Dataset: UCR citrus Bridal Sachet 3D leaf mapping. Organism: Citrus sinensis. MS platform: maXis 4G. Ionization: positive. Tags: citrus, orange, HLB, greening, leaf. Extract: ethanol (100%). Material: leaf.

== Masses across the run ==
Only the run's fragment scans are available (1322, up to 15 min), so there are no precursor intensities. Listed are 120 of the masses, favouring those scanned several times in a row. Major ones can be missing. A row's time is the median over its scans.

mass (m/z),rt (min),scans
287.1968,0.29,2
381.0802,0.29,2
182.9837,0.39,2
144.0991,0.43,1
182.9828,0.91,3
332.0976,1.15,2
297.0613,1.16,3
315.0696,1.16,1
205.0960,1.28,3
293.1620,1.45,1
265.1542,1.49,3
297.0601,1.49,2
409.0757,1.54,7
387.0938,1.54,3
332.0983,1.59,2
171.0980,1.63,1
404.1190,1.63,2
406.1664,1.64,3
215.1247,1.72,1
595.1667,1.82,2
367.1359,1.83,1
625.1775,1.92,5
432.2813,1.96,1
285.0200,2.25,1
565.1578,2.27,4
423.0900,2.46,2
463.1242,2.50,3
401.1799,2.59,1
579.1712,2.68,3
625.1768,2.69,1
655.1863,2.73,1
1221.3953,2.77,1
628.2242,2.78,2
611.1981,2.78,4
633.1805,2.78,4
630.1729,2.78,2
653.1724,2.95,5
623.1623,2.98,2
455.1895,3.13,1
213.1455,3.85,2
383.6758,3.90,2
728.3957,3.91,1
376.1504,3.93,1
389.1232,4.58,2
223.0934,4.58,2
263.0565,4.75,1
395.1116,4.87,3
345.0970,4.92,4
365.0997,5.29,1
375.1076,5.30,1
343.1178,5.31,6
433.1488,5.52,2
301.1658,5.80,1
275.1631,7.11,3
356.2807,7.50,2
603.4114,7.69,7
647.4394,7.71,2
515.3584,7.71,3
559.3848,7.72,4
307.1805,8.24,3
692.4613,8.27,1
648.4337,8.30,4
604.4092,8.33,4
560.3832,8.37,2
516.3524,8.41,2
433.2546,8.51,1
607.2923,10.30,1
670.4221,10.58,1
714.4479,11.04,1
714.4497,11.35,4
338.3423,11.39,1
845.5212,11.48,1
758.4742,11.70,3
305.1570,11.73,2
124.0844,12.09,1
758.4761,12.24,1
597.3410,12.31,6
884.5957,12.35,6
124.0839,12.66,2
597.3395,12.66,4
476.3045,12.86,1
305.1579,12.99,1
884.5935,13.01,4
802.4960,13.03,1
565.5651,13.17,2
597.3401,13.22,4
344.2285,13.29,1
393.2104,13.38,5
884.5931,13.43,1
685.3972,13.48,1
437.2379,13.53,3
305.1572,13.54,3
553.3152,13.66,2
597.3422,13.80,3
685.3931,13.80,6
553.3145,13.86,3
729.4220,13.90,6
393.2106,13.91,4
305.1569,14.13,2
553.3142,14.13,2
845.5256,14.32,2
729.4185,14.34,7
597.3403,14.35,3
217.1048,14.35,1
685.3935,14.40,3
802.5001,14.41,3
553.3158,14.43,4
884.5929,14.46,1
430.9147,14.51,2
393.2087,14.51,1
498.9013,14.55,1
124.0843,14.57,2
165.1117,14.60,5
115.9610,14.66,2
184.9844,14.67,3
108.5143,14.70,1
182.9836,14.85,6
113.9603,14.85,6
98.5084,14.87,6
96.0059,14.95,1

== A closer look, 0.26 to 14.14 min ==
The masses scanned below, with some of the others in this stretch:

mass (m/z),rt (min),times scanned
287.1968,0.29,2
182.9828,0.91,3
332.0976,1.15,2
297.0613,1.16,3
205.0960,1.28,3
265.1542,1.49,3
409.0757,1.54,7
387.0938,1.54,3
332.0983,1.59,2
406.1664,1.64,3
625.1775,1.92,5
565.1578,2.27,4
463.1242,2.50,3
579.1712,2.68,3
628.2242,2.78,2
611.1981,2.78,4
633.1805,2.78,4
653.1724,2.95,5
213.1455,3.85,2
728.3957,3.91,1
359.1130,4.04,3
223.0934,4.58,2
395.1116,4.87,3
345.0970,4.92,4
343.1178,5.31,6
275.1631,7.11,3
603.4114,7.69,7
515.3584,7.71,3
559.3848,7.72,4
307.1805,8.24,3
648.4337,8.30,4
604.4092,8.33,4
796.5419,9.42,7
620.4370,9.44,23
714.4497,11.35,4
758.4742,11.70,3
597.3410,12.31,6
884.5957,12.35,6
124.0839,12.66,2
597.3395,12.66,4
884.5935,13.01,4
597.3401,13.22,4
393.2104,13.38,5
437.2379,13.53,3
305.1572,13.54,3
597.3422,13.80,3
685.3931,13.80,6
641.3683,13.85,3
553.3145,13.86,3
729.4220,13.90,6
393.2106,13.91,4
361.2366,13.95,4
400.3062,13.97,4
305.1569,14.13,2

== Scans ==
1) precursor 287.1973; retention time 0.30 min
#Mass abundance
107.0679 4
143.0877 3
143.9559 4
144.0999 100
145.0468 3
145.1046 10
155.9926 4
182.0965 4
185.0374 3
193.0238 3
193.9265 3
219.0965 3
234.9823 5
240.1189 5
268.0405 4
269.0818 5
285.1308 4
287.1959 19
Best ion formula, uncertain: C14H27N2O4+. This scan alone may not settle the call. Estimated probability 0.79.
Annotated peaks:
- m/z 287.1959 C14H27N2O4+ (precursor)
- m/z 144.0999 C7H14NO2+

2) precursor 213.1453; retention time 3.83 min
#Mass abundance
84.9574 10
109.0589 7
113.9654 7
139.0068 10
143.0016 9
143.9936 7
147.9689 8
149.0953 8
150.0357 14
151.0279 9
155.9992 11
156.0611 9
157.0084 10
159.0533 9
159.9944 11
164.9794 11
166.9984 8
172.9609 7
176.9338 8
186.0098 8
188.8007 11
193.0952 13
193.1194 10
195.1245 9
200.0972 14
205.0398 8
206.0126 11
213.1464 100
Composition C10H22NaO3+; not identified further. Another ion of the same compound would help confirm this.

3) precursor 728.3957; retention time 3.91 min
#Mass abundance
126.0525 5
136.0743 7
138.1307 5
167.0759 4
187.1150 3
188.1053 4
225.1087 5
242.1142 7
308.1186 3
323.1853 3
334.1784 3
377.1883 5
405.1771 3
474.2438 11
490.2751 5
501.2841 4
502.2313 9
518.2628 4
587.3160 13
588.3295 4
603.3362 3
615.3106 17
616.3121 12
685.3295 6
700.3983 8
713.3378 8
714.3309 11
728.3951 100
Best ion formula, uncertain: C36H54N7O9+. Estimated probability 0.58.
Chance of each structure for C36H53N7O9 [M+H]+:
- CC(C)CC1NC(=O)C(Cc2ccc(O)cc2)NC(=O)CNC(=O)C(CO)NC(=O)C2CCCN2C(=O)C2CCCN2C(=O)C(CC(C)C)NC1=O: 0.19
- Citrusin III, CC(C)CC1NC(=O)C2CCCN2C(=O)C(CO)NC(=O)CNC(=O)C(Cc2ccc(O)cc2)NC(=O)C2CCCN2C(=O)C(CC(C)C)NC1=O: 0.09
- other: 0.72
Annotated peaks:
- m/z 728.3951 C36H54N7O9+ (precursor)
- m/z 700.3983 C35H54N7O8+
- m/z 603.3362 C31H47N4O8+
- m/z 502.2313 C24H32N5O7+
- m/z 188.1053 C12H14NO+
- m/z 136.0743 C8H10NO+

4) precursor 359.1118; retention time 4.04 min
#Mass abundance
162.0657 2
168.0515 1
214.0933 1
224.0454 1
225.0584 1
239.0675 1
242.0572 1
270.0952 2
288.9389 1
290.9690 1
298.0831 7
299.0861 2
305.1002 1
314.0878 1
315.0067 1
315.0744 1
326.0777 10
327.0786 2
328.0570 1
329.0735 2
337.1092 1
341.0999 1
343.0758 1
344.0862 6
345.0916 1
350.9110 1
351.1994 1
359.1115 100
Likely formula C19H18O7 ([M+H]+, ion C19H19O7+). Estimated probability 0.84. Class: Flavonoids.
Chance of each structure for C19H18O7 [M+H]+:
- 8-Hydroxy-5,7,3',4'-tetramethoxy-4-phenylcoumarin, COc1ccc(-c2cc(=O)oc3c(O)c(OC)cc(OC)c23)cc1OC: 0.05
- 8-hydroxy-7-methoxy-3-(3,4,5-trimethoxyphenyl)chromen-2-one, COc1cc(-c2cc3ccc(OC)c(O)c3oc2=O)cc(OC)c1OC: 0.05
- 4-(3-hydroxy-4-methoxyphenyl)-5,6,7-trimethoxychromen-2-one, COc1ccc(-c2cc(=O)oc3cc(OC)c(OC)c(OC)c23)cc1O: 0.04
- other: 0.86
Annotated peaks:
- m/z 359.1115 C19H19O7+ (precursor)
- m/z 341.0999 C19H17O6+
- m/z 305.1002 C16H17O6+
- m/z 239.0675 C15H11O3+

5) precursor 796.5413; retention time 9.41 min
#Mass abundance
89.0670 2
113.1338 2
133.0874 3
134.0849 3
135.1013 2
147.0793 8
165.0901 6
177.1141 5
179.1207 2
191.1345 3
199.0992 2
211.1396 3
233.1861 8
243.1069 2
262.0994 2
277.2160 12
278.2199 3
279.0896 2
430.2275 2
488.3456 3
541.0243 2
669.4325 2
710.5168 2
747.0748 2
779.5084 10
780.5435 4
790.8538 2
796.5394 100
Best ion formula, uncertain: C40H78NO14+. This scan alone may not settle the call. Estimated probability 0.77.
Chance of each structure for C40H74O14 [M+NH4]+:
- CCCCCCCCc1ccc(OCCOCCOCCOCCOCCOCCOCCOCCOCCOCCOCCOCCOCCO)cc1: 0.10
- Triton X-100.13, CC(C)(C)CC(C)(C)c1ccc(OCCOCCOCCOCCOCCOCCOCCOCCOCCOCCOCCOCCOCCO)cc1: 0.09
- other: 0.81
Annotated peaks:
- m/z 796.5394 C40H78NO14+ (precursor)
- m/z 779.5084 C40H75O14+
- m/z 430.2275 C17H36NO11+
- m/z 277.2160 C18H29O2+
- m/z 243.1069 C8H19O8+
- m/z 147.0793 C10H11O+
- m/z 135.1013 C6H15O3+

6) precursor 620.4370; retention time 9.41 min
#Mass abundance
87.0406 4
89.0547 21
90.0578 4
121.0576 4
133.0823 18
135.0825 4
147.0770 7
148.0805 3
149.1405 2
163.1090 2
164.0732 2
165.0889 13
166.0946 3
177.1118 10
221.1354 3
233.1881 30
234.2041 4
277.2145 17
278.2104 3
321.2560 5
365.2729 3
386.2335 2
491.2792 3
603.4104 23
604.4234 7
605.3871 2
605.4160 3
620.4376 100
Likely formula C32H58O10 ([M+NH4]+, ion C32H62NO10+). Estimated probability 0.95.
Chance of each structure for C32H58O10 [M+NH4]+:
- Igepal CA, CC(C)(C)CC(C)(C)c1ccc(OCCOCCOCCOCCOCCOCCOCCOCCOCCO)cc1: 0.21
- CCCCCCCCc1ccc(OCCOCCOCCOCCOCCOCCOCCOCCOCCO)cc1: 0.18
- other: 0.61
Annotated peaks:
- m/z 620.4376 C32H62NO10+ (precursor)
- m/z 603.4104 C32H59O10+
- m/z 491.2792 C24H43O10+
- m/z 386.2335 C16H36NO9+
- m/z 321.2560 C24H33+
- m/z 278.2104 C17H28NO2+
- m/z 277.2145 C18H29O2+
- m/z 234.2041 C12H28NO3+
- m/z 221.1354 C10H21O5+
- m/z 177.1118 C8H17O4+

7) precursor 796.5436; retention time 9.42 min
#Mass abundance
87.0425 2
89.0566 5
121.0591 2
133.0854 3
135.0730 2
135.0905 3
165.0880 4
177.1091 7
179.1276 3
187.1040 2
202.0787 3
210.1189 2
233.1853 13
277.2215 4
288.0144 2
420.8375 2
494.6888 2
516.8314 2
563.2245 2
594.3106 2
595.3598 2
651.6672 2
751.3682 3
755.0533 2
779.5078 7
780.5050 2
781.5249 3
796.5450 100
Best ion formula, uncertain: C40H78NO14+. This scan alone may not settle the call.

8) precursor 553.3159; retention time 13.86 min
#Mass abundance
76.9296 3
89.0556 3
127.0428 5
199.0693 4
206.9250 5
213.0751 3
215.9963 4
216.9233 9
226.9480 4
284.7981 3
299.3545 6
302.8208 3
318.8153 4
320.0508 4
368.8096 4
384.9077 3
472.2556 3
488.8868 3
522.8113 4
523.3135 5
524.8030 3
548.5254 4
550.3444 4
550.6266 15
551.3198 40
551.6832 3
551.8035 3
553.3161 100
Best ion formula, uncertain: C28H50KO8+. Another ion of the same compound would help confirm this.

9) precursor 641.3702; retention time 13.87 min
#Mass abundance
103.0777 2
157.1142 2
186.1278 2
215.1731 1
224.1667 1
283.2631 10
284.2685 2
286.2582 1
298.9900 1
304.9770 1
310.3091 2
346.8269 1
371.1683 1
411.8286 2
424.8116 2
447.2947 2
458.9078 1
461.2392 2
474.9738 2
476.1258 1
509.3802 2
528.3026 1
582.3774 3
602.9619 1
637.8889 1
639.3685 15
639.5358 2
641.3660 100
Composition C32H58KO10+; not identified further. Another ion of the same compound would help confirm this.

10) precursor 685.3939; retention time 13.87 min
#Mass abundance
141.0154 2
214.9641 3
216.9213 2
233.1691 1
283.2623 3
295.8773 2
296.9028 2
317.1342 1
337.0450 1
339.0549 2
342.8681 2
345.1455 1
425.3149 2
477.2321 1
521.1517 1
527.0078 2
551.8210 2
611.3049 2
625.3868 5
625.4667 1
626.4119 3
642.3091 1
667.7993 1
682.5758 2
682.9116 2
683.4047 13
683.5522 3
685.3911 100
Composition C34H62KO11+; not identified further. Another ion of the same compound would help confirm this.

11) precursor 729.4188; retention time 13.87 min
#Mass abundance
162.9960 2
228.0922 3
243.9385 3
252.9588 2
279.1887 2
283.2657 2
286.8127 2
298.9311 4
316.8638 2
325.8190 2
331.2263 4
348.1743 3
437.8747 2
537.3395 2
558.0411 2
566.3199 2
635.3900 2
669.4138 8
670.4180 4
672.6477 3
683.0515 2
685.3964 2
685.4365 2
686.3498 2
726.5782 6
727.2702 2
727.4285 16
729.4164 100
Composition C36H66KO12+; not identified further. Another ion of the same compound would help confirm this.

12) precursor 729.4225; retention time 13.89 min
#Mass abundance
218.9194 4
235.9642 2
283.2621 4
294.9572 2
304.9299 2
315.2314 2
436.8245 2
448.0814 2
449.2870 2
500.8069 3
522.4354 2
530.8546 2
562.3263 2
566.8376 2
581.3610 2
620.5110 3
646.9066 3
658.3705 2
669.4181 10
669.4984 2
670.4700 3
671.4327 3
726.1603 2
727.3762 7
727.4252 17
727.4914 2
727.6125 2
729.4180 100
Best ion formula, uncertain: C36H66KO12+. Another ion of the same compound would help confirm this.

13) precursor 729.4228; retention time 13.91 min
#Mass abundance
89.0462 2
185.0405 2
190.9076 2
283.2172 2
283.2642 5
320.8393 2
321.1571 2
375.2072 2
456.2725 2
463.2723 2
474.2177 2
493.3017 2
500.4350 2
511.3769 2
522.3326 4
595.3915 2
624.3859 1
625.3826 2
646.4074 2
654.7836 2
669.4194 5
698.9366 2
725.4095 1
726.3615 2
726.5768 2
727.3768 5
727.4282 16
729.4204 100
Best ion formula, uncertain: C36H66KO12+. Another ion of the same compound would help confirm this.

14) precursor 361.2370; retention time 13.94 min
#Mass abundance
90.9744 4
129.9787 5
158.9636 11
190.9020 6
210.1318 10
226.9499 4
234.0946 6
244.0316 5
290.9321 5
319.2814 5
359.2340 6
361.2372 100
Best ion formula, uncertain: C20H34NaO4+. This scan alone may not settle the call.

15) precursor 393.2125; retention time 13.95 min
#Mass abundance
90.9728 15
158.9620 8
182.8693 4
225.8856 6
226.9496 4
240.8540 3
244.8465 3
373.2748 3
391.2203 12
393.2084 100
Composition C16H34NaO9+; not identified further. Another ion of the same compound would help confirm this.

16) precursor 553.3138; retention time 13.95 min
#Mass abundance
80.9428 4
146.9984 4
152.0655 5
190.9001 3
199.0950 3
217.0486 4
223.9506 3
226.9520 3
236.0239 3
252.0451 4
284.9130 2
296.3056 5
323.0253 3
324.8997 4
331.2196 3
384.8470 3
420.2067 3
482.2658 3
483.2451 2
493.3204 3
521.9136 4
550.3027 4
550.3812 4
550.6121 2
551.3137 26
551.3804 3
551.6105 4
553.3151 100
Best ion formula, uncertain: C28H50KO8+. Another ion of the same compound would help confirm this.

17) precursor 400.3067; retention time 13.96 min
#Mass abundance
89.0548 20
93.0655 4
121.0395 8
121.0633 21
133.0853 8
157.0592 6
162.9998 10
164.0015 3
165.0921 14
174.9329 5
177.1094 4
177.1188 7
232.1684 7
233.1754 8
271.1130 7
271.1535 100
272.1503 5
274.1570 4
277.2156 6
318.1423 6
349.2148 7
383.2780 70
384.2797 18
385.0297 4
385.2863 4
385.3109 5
Tentatively Triton X-45(n=4), CC(C)(C)CC(C)(C)c1ccc(OCCOCCOCCOCCO)cc1 (C22H38O5, [M+NH4]+). Estimated probability 0.65. Class: Benzene and substituted derivatives. This scan alone may not settle the call.
Chance of each structure for C22H38O5 [M+NH4]+:
- Triton X-45(n=4), CC(C)(C)CC(C)(C)c1ccc(OCCOCCOCCOCCO)cc1: 0.65
- other: 0.35
Annotated peaks:
- m/z 383.2780 C22H39O5+
- m/z 272.1503 C13H22NO5+
- m/z 271.1535 C14H23O5+

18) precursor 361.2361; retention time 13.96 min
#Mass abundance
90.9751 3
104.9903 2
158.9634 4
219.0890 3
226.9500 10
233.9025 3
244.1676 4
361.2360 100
Best ion formula, uncertain: C20H34NaO4+. This scan alone may not settle the call.

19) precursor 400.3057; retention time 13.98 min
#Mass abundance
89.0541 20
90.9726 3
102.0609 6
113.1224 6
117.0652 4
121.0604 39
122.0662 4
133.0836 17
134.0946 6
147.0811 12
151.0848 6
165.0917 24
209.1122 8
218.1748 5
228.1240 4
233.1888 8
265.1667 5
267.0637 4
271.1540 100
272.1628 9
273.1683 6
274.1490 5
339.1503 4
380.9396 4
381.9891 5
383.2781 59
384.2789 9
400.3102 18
Tentatively Triton X-45(n=4), CC(C)(C)CC(C)(C)c1ccc(OCCOCCOCCOCCO)cc1 (C22H38O5, [M+NH4]+). Estimated probability 0.68. Class: Benzene and substituted derivatives.
Chance of each structure for C22H38O5 [M+NH4]+:
- Triton X-45(n=4), CC(C)(C)CC(C)(C)c1ccc(OCCOCCOCCOCCO)cc1: 0.68
- other: 0.32
Annotated peaks:
- m/z 383.2781 C22H39O5+
- m/z 273.1683 C14H25O5+
- m/z 271.1540 C14H23O5+
- m/z 228.1240 C11H18NO4+
- m/z 218.1748 C11H24NO3+
- m/z 147.0811 C10H11O+

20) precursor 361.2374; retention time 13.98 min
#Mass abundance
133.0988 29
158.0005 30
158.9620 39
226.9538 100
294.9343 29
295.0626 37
Best ion formula, uncertain: C20H34NaO4+. This scan alone may not settle the call.

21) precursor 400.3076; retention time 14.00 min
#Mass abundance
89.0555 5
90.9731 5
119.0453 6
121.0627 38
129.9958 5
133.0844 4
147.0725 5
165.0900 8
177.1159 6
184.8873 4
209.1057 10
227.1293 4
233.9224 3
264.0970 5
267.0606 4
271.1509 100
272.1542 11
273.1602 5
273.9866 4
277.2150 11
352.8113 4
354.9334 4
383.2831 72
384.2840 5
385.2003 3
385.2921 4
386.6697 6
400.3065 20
Composition C22H42NO5+; not identified further. This scan alone may not settle the call.

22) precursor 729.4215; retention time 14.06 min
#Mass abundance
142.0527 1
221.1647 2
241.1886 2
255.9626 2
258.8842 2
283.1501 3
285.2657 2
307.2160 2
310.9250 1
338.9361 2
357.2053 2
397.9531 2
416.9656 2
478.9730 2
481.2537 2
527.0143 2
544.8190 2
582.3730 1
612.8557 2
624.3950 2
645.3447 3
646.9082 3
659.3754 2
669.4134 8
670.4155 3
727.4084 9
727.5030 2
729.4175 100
Composition C36H66KO12+; not identified further. Another ion of the same compound would help confirm this.

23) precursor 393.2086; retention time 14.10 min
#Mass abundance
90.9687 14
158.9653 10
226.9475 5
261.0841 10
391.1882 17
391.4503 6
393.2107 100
Best ion formula, uncertain: C16H34NaO9+. Another ion of the same compound would help confirm this.

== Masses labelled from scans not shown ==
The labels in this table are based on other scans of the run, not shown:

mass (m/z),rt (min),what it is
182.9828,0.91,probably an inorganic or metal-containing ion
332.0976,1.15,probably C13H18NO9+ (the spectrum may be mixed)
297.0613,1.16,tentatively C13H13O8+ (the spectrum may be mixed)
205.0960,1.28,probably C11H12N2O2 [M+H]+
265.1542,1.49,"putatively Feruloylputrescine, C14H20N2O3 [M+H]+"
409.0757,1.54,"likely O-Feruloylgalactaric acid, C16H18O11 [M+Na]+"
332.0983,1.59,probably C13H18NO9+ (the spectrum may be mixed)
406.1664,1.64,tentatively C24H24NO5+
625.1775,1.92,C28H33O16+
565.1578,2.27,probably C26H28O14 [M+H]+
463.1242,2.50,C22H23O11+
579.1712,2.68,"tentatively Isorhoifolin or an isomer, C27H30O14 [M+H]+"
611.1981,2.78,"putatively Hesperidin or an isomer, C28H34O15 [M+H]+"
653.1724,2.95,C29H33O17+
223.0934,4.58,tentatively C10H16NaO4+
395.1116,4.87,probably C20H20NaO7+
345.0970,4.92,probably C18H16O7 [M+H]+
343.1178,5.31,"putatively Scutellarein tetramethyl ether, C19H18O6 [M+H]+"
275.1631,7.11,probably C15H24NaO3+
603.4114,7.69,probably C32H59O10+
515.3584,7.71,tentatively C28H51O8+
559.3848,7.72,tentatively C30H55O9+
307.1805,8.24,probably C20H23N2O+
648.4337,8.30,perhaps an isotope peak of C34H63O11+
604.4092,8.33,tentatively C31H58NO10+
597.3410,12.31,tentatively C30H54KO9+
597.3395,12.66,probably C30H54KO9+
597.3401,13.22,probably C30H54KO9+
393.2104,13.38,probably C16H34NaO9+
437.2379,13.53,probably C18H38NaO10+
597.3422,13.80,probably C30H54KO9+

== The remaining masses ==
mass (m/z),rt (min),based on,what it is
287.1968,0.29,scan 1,tentatively C14H27N2O4+
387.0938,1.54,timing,probably [M+H]+ of the molecule that gives 409.0757 (likely O-Feruloylgalactaric acid)
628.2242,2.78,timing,probably [M+NH4]+ of the molecule that gives 611.1981 (putatively Hesperidin or an isomer)
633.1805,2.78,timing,probably [M+Na]+ of the molecule that gives 611.1981 (putatively Hesperidin or an isomer)
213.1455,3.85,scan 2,probably C10H22NaO3+
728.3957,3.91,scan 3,tentatively C36H54N7O9+
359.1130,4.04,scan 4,probably C19H18O7 [M+H]+
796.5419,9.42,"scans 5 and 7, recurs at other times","tentatively C40H78NO14+ (perhaps background, or a peak's tail)"
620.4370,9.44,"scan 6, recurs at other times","probably C32H58O10 [M+NH4]+ (perhaps background, or a peak's tail)"
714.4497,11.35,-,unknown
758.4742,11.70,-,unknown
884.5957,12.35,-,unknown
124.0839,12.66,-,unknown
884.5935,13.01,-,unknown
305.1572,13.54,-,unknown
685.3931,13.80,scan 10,probably C34H62KO11+
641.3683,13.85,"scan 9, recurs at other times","probably C32H58KO10+ (perhaps background, or a peak's tail)"
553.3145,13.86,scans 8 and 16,tentatively C28H50KO8+
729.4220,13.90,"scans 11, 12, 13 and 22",probably C36H66KO12+
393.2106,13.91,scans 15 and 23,probably C16H34NaO9+
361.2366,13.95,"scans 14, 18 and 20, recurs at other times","tentatively C20H34NaO4+ (perhaps background, or a peak's tail)"
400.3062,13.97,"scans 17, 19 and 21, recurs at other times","tentatively Triton X-45(n=4), C22H38O5 [M+NH4]+, usually a lab contaminant (perhaps background, or a peak's tail)"
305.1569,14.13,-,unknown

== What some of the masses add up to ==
- At 1.54 min, 2 masses probably come from one molecule, likely O-Feruloylgalactaric acid (C16H18O11): 409.0757 [M+Na]+ and 387.0938 [M+H]+.
- At 2.78 min, 3 masses probably come from one molecule, putatively Hesperidin or an isomer (C28H34O15): 611.1981 [M+H]+, 633.1805 [M+Na]+ and 628.2242 [M+NH4]+.